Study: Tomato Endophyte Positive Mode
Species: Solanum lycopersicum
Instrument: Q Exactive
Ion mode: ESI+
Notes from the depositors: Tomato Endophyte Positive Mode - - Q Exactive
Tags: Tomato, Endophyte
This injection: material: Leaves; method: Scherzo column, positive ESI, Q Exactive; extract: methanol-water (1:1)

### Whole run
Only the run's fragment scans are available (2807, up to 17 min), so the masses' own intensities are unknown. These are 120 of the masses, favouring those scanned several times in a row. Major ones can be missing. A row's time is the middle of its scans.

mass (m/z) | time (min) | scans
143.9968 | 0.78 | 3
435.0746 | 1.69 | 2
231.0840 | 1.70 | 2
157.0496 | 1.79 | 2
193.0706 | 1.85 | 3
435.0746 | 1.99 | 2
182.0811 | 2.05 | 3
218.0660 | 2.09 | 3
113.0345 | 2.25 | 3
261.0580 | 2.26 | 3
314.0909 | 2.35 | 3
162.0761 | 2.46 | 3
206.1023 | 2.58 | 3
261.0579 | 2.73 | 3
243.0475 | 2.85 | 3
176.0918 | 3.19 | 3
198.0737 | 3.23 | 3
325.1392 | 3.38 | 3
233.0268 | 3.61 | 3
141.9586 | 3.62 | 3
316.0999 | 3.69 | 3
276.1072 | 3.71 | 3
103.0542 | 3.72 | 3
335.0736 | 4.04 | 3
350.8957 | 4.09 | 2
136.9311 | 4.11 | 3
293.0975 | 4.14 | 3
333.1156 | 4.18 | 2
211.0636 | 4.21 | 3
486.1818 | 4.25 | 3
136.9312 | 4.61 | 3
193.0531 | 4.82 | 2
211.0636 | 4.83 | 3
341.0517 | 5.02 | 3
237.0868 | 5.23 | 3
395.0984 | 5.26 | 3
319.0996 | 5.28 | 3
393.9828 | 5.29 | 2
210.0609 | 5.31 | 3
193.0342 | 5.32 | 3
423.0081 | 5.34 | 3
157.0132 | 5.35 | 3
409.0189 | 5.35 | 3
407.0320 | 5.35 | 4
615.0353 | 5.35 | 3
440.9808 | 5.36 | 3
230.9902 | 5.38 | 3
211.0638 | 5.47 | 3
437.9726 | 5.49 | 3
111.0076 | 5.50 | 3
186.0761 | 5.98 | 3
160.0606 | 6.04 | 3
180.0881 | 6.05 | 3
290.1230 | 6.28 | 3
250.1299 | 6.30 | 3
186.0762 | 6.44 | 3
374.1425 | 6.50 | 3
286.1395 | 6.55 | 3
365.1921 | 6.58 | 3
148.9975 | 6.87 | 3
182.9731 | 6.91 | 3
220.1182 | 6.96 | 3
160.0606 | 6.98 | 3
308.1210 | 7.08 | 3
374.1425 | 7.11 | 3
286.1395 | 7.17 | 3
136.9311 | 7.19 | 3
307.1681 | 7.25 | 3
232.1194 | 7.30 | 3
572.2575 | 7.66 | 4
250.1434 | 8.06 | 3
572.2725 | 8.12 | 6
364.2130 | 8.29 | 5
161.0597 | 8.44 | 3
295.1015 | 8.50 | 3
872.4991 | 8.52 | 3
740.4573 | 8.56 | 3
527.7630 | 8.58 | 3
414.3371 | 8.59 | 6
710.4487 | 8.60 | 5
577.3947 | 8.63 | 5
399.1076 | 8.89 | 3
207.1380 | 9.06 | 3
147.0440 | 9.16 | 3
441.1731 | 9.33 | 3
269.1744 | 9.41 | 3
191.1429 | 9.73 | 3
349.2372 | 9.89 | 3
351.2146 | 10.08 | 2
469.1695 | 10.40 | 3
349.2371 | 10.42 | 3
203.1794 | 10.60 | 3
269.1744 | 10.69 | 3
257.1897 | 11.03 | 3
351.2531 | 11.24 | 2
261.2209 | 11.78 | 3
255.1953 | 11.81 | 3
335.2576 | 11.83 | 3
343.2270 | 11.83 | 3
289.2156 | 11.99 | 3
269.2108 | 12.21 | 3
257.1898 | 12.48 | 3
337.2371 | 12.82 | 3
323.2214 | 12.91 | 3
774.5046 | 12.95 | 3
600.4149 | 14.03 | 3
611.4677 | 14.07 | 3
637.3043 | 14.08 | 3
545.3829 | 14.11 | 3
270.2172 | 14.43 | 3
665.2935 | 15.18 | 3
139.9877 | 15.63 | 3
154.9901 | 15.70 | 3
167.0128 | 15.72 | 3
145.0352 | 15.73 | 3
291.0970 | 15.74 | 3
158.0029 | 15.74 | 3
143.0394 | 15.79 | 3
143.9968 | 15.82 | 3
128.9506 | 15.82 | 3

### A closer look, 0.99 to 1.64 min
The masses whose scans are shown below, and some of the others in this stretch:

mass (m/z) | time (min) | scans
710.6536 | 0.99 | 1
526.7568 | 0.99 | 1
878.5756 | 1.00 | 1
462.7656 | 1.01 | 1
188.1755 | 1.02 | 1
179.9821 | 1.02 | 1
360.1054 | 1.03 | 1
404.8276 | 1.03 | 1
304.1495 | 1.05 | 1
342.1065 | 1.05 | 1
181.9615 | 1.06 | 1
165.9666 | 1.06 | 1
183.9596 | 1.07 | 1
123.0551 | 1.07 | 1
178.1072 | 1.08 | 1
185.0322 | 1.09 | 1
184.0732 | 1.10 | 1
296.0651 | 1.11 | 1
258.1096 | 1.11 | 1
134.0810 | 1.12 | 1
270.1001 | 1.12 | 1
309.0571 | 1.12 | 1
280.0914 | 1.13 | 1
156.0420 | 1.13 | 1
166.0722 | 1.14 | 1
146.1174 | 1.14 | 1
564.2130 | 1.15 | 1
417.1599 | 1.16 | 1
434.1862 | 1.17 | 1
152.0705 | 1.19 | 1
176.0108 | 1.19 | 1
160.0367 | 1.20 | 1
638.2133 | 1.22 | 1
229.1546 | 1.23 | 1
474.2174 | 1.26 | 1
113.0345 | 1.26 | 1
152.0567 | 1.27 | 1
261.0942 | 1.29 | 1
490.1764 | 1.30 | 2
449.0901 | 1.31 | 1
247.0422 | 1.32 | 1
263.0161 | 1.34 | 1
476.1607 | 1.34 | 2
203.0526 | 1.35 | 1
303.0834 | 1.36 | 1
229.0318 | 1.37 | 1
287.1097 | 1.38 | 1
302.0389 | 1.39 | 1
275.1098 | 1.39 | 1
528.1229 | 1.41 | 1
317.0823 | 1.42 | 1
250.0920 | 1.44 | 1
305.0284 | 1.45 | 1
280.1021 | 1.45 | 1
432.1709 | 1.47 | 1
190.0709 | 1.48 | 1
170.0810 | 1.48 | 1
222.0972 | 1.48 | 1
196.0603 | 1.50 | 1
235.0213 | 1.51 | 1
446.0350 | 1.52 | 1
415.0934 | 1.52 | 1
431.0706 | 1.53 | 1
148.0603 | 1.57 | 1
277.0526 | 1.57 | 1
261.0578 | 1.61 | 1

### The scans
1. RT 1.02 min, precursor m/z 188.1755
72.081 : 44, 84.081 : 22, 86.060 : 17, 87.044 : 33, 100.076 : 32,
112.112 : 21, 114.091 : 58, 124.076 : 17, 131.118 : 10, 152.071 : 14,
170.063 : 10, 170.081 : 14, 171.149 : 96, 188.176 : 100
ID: Likely formula C9H21N3O ([M+H]+, ion C9H22N3O+). Estimated probability 1.00.
Peak assignments:
  72.081: C4H10N+
  84.081: C5H10N+
  86.060: C4H8NO+
  100.076: C5H10NO+ loss of C4H12N2
  112.112: C7H14N+ loss of C2H8N2O
  114.091: C6H12NO+ loss of C3H10N2
  131.118: C6H15N2O+ loss of C3H7N
  171.149: C9H19N2O+ loss of NH3
  188.176: C9H22N3O+ precursor
Structure candidates for C9H21N3O [M+H]+, most likely first:
  N8-Acetylspermidine, CC(=O)NCCCCNCCCN 0.35
  N1-Acetylspermidine, CC(=O)NCCCNCCCCN 0.14
  N-(3-aminopropyl)-3-(propan-2-ylamino)propanamide, CC(C)NCCC(=O)NCCCN 0.06
  other 0.45

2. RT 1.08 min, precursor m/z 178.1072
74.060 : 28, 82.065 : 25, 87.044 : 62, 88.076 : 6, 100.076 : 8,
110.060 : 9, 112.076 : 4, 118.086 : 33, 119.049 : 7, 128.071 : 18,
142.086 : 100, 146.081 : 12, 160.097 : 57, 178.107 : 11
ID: Likely formula C7H15NO4 ([M+H]+, ion C7H16NO4+). Estimated probability 0.94.
Peak assignments:
  74.060: C3H8NO+
  82.065: C5H8N+
  87.044: C4H7O2+ loss of C3H9NO2
  88.076: C4H10NO+ loss of C3H6O3
  100.076: C5H10NO+ loss of C2H6O3
  110.060: C6H8NO+
  112.076: C6H10NO+
  118.086: C5H12NO2+ loss of C2H4O2
  128.071: C6H10NO2+
  142.086: C7H12NO2+ loss of 2 H2O
  146.081: C6H12NO3+ loss of CH4O
  160.097: C7H14NO3+ loss of H2O
  178.107: C7H16NO4+ precursor

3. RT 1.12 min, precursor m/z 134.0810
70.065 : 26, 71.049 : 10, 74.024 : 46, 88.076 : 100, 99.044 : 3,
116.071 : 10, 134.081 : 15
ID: Likely formula C5H11NO3 ([M+H]+, ion C5H12NO3+). Estimated probability 0.99. Likely class: Carboxylic acids and derivatives.
Peak assignments:
  70.065: C4H8N+ loss of CH2O2 + H2O
  71.049: C4H7O+ loss of CH5NO2
  74.024: C2H4NO2+ loss of C3H8O
  88.076: C4H10NO+ loss of CH2O2
  116.071: C5H10NO2+ loss of H2O
  134.081: C5H12NO3+ precursor
Structure candidates for C5H11NO3 [M+H]+, most likely first:
  2-amino-4-hydroxypentanoic acid, CC(O)CC(N)C(=O)O 0.14
  CCC(O)C(N)C(=O)O 0.04
  2-Amino-4-hydroxy-3-methylbutanoic acid, CC(CO)C(N)C(=O)O 0.04
  NC(CCCO)C(=O)O 0.04
  other 0.74

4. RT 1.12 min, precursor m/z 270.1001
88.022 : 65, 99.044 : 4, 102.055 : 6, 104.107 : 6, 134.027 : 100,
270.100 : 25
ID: Likely formula C9H19NO6S ([M+H]+, ion C9H20NO6S+). Estimated probability 0.99. Likely class: Carboxylic acids and derivatives.
Peak assignments:
  88.022: C3H6NS+
  102.055: C4H8NO2+
  104.107: C5H14NO+
  134.027: C4H8NO2S+
  270.100: C9H20NO6S+ precursor
Structure candidates for C9H19NO6S [M+H]+, most likely first:
  NC(CCSCC(O)C(O)C(O)CO)C(=O)O (in silico) 0.18
  other 0.82

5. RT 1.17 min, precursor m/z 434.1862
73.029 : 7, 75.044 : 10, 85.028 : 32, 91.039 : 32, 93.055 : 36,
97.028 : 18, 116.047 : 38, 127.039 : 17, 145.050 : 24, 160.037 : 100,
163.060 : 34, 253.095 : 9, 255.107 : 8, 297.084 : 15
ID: Ion formula C15H32NO13+; adduct and structure open. This ion alone may not settle the call. Estimated probability 0.91.
Peak assignments:
  73.029: C3H5O2+
  75.044: C3H7O2+
  85.028: C4H5O2+
  91.039: C3H7O3+
  93.055: C3H9O3+
  97.028: C5H5O2+
  127.039: C6H7O3+
  145.050: C6H9O4+
  163.060: C6H11O5+
  255.107: C9H19O8+

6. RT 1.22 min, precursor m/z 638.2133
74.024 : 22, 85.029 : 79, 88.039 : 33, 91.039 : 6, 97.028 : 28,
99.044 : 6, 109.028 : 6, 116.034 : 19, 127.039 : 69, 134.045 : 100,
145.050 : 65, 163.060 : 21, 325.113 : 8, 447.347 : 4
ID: Ion formula probably C22H40NO20+. Estimated probability 0.58.
Peak assignments:
  85.029: C4H5O2+
  91.039: C3H7O3+
  97.028: C5H5O2+
  99.044: C5H7O2+
  109.028: C6H5O2+
  127.039: C6H7O3+
  145.050: C6H9O4+
  163.060: C6H11O5+
  325.113: C12H21O10+

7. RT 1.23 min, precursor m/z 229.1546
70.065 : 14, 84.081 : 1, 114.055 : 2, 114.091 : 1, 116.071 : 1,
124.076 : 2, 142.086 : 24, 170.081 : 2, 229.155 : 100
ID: [M]+ of C11H21N2O3; best candidate, uncertain: Tmap, CC(C(=O)N1CCCC1C(=O)[O-])[N+](C)(C)C. Estimated probability 0.69. Likely class: Carboxylic acids and derivatives.
Peak assignments:
  70.065: C4H8N+
  114.055: C5H8NO2+
  114.091: C6H12NO+
  124.076: C7H10NO+
  142.086: C7H12NO2+ loss of C4H9NO
  170.081: C8H12NO3+ loss of C3H9N
  229.155: C11H21N2O3+ precursor
Structure candidates for C11H20N2O3 [M]+, most likely first:
  Tmap, CC(C(=O)N1CCCC1C(=O)[O-])[N+](C)(C)C 0.69
  other 0.31

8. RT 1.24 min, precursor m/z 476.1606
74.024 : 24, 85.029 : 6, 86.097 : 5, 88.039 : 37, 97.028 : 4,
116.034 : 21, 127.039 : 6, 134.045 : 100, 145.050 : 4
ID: Formula candidates: C29H22N3O4+ 0.11. Low-mass fragments fit 127.039 C6H7O3+, 116.034 C4H6NO3+, 88.039 C3H6NO2+, 86.097 C5H12N+, 85.029 C4H5O2+, 74.024 C2H4NO2+.

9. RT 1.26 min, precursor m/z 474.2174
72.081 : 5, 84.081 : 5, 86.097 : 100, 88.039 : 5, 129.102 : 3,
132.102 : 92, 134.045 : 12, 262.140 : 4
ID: Low-mass fragments fit 132.102 C6H14NO2+, 88.039 C3H6NO2+, 86.097 C5H12N+.

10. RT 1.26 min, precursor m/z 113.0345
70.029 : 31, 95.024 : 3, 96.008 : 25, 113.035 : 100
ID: [M+H]+ of C4H4N2O2, probably Uracil, O=c1cc[nH]c(=O)[nH]1. Estimated probability 0.80. Likely class: Diazines.
Peak assignments:
  70.029: C3H4NO+ loss of HNCO
  95.024: C4H3N2O+ loss of H2O
  96.008: C4H2NO2+ loss of NH3
  113.035: C4H5N2O2+ precursor
Structure candidates for C4H4N2O2 [M+H]+, most likely first:
  Uracil, O=c1cc[nH]c(=O)[nH]1 0.80
  other 0.20

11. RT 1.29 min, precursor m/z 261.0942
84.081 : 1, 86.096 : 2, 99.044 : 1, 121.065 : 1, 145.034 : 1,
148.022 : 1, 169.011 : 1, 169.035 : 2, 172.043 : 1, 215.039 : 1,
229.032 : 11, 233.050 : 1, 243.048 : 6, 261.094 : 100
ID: Low-mass fragments fit 121.065 C8H9O+, 99.044 C5H7O2+, 86.096 C5H12N+, 84.081 C5H10N+.

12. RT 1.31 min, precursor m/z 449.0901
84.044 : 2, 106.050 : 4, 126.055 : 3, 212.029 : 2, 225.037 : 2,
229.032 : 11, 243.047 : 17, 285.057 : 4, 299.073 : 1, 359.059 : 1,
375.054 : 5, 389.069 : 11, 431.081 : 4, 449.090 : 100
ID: Ion formula probably C15H22NaO14+. Estimated probability 0.70.
Peak assignments:
  225.037: C8H10NaO6+
  229.032: C7H10NaO7+
  243.047: C8H12NaO7+
  285.057: C10H14NaO8+
  299.073: C11H16NaO8+
  359.059: C12H16NaO11+ loss of C3H6O3
  375.054: C12H16NaO12+ loss of C3H6O2
  389.069: C13H18NaO12+ loss of C2H4O2
  431.081: C15H20NaO13+ loss of H2O
  449.090: C15H22NaO14+ precursor

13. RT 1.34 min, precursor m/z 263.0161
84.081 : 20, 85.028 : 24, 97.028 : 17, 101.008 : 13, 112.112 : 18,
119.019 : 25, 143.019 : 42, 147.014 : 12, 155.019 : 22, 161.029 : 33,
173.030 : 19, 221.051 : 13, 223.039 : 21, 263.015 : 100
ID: Low-mass fragments fit 97.028 C5H5O2+, 85.028 C4H5O2+.

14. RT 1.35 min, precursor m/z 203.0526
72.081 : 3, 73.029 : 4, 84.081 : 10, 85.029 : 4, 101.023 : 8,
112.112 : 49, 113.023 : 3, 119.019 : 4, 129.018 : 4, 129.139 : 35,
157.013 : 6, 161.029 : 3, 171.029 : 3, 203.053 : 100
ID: Low-mass fragments fit 157.013 C6H5O5+, 129.018 C5H5O4+, 73.029 C3H5O2+.

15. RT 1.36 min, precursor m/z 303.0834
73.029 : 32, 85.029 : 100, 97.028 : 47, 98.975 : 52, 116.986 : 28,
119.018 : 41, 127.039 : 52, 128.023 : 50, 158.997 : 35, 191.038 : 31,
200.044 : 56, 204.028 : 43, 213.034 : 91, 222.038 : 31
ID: Low-mass fragments fit 127.039 C6H7O3+, 97.028 C5H5O2+, 85.029 C4H5O2+, 73.029 C3H5O2+.

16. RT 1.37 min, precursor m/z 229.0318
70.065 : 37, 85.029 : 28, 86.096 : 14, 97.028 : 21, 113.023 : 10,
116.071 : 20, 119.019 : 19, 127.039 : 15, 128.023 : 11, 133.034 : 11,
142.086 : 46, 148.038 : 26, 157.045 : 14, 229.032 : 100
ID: Low-mass fragments fit 127.039 C6H7O3+, 113.023 C5H5O3+, 97.028 C5H5O2+, 85.029 C4H5O2+.

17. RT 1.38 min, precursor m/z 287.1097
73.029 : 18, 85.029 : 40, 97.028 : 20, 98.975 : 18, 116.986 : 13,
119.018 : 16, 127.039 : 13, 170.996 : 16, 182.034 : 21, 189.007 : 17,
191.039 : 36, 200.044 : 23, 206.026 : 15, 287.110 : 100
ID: Low-mass fragments fit 97.028 C5H5O2+, 85.029 C4H5O2+, 73.029 C3H5O2+.

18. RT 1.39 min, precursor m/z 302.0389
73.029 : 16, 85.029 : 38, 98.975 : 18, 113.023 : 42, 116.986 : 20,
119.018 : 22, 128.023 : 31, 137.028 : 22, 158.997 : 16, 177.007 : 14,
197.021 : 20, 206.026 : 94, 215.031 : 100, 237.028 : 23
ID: Low-mass fragments fit 113.023 C5H5O3+, 85.029 C4H5O2+, 73.029 C3H5O2+.

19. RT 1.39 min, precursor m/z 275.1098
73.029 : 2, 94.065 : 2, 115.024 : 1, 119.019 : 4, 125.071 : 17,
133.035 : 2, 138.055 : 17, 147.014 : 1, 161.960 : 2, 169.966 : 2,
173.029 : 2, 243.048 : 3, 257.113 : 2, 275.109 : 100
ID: Ion formula probably C10H20NaO7+. This ion alone may not settle the call.

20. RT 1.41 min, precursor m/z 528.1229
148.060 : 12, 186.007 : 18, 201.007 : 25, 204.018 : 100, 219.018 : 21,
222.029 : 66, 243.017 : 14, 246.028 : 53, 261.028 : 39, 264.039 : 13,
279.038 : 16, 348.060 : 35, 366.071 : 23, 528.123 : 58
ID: Mass differences fit C6H10O5 to 366.071, C6H12O6 to 348.060, C12H20O10 to 204.018.

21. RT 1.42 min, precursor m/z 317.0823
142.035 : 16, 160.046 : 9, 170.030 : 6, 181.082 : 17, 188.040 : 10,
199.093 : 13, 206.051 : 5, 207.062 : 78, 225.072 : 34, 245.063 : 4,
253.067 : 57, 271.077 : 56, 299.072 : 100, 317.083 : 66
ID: Mass differences fit H2O to 299.072, CH2O2 to 271.077, CH2O2 + H2O to 253.067, C5H7NO3 to 188.040.

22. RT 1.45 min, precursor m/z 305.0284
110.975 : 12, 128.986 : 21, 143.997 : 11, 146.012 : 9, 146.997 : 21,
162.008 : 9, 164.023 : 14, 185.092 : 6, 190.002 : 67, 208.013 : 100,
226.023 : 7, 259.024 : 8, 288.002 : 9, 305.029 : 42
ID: Likely metal adduct ion. Estimated probability 0.67.

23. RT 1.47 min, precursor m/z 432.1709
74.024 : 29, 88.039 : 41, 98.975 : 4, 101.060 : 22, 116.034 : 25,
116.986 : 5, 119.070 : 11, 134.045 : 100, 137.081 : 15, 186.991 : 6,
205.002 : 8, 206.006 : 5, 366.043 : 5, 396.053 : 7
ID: Low-mass fragments fit 137.081 C5H13O4+, 119.070 C5H11O3+, 116.034 C4H6NO3+, 101.060 C5H9O2+, 88.039 C3H6NO2+, 74.024 C2H4NO2+.

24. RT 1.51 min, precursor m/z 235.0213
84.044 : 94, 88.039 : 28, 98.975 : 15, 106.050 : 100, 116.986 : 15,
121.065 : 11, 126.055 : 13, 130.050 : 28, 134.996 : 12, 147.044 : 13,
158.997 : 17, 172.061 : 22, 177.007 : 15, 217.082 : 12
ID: Ion formula probably C9H8NaO6+. This ion alone may not settle the call. Some main peaks are unassigned, so the spectrum may be mixed.

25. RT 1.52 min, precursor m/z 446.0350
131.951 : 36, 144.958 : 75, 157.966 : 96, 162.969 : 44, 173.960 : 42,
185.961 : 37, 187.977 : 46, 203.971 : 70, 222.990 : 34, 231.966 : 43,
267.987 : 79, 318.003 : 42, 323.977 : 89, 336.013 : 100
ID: Likely inorganic or metal-containing ion. Estimated probability 0.80.

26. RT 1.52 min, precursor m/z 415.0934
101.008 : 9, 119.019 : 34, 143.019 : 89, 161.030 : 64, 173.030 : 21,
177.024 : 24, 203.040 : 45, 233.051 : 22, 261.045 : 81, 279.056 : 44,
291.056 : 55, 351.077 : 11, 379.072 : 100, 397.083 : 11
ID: Formula candidates: C18H18F3N2O4S+ 0.87. If right, neutral C18H17F3N2O4S, [M+H]+. Assuming C18H18F3N2O4S+: assigned product ions: 397.083 C18H16F3N2O3S+, 379.072 C18H14F3N2O2S+, 351.077 C17H14F3N2OS+, 279.056 C16H8FN2O2+. Mass differences fit H2O to 397.083, 2 H2O to 379.072, CH2O2 + H2O to 351.077.

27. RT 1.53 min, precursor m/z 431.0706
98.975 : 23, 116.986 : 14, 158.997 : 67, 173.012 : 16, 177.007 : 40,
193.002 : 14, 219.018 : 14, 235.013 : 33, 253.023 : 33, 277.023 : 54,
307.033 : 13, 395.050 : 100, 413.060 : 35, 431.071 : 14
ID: Mass differences fit H2O to 413.060, 2 H2O to 395.050.

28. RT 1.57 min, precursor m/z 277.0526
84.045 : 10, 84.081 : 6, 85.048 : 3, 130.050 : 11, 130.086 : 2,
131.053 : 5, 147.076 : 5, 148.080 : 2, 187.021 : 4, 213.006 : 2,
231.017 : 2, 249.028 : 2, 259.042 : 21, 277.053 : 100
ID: Mass differences fit H2O to 259.042. Low-mass fragments fit 130.050 C5H8NO3+, 84.045 C4H6NO+.

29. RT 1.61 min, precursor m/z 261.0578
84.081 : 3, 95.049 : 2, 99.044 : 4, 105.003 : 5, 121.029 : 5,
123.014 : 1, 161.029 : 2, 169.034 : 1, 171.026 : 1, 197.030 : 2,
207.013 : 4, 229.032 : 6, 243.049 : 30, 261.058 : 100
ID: Mass differences fit CH4O to 229.032. Low-mass fragments fit 99.044 C5H7O2+, 95.049 C6H7O+.

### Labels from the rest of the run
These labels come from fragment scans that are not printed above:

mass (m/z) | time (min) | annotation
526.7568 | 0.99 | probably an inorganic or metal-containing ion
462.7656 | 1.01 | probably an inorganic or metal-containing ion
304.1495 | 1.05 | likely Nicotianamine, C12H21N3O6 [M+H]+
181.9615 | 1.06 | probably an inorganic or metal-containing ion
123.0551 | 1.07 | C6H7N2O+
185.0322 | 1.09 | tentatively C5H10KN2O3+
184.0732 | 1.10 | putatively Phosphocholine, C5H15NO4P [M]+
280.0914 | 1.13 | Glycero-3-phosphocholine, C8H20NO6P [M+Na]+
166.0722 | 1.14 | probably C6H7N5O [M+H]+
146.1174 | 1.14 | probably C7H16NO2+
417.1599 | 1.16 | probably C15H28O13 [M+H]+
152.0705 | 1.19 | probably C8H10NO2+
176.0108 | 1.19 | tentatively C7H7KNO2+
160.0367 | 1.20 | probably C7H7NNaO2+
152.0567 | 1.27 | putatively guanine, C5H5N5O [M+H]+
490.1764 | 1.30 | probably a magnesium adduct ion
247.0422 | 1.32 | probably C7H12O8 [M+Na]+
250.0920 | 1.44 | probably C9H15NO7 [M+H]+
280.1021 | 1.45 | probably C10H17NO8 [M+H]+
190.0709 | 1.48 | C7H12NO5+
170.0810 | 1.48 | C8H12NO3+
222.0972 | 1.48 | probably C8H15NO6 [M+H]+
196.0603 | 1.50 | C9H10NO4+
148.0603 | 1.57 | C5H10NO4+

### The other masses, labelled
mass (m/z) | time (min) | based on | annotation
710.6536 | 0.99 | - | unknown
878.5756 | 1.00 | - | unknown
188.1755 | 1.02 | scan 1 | probably C9H21N3O [M+H]+
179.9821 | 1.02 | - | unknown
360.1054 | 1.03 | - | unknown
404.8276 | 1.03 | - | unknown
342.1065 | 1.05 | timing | probably [M+K]+ of the molecule that gives 304.1495 (likely Nicotianamine)
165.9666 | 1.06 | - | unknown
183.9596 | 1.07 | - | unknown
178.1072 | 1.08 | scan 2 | probably C7H15NO4 [M+H]+
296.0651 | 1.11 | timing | probably [M+K]+ of the molecule that gives 280.0914 (Glycero-3-phosphocholine)
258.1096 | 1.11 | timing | probably [M+H]+ of the molecule that gives 280.0914 (Glycero-3-phosphocholine)
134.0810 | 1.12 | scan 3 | probably C5H11NO3 [M+H]+
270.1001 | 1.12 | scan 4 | probably C9H19NO6S [M+H]+
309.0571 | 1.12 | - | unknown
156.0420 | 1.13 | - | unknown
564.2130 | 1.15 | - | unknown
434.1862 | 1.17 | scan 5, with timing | probably [M+NH4]+ of the molecule that gives 417.1599 (C15H28O13)
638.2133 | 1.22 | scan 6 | tentatively C22H40NO20+
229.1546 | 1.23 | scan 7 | tentatively Tmap, C11H21N2O3 [M]+
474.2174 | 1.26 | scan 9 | unknown
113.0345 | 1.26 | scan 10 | likely Uracil, C4H4N2O2 [M+H]+
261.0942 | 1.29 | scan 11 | unknown
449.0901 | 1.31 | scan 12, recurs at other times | tentatively C15H22NaO14+ (perhaps background, or a peak's tail)
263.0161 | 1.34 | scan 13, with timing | probably [M+K]+ of the molecule that gives 247.0422 (C7H12O8)
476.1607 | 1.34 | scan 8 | unknown
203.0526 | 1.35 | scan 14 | unknown
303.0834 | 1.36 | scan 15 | unknown
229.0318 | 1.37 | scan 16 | unknown
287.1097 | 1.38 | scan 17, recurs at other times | unknown (perhaps background, or a peak's tail)
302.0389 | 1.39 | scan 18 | unknown
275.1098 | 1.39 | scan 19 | tentatively C10H20NaO7+
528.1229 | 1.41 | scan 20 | unknown
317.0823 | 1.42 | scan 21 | unknown
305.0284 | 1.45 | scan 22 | probably a metal adduct ion
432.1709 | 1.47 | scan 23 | unknown
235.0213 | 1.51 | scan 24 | tentatively C9H8NaO6+ (the spectrum may be mixed)
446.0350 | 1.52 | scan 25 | probably an inorganic or metal-containing ion
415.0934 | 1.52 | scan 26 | unknown
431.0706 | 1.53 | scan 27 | unknown
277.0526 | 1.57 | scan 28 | unknown
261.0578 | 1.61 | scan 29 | unknown

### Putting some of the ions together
- At 1.05 min, 2 masses probably come from one molecule, likely Nicotianamine (C12H21N3O6): 304.1495 [M+H]+ and 342.1065 [M+K]+.
- At 1.13 min, 3 masses probably come from one molecule, Glycero-3-phosphocholine (C8H20NO6P): 280.0914 [M+Na]+, 258.1096 [M+H]+ and 296.0651 [M+K]+.
- At 1.16 min, 2 masses probably come from one molecule, C15H28O13: 417.1599 [M+H]+ and 434.1862 [M+NH4]+.
- At 1.32 min, 2 masses probably come from one molecule, C7H12O8: 247.0422 [M+Na]+ and 263.0161 [M+K]+.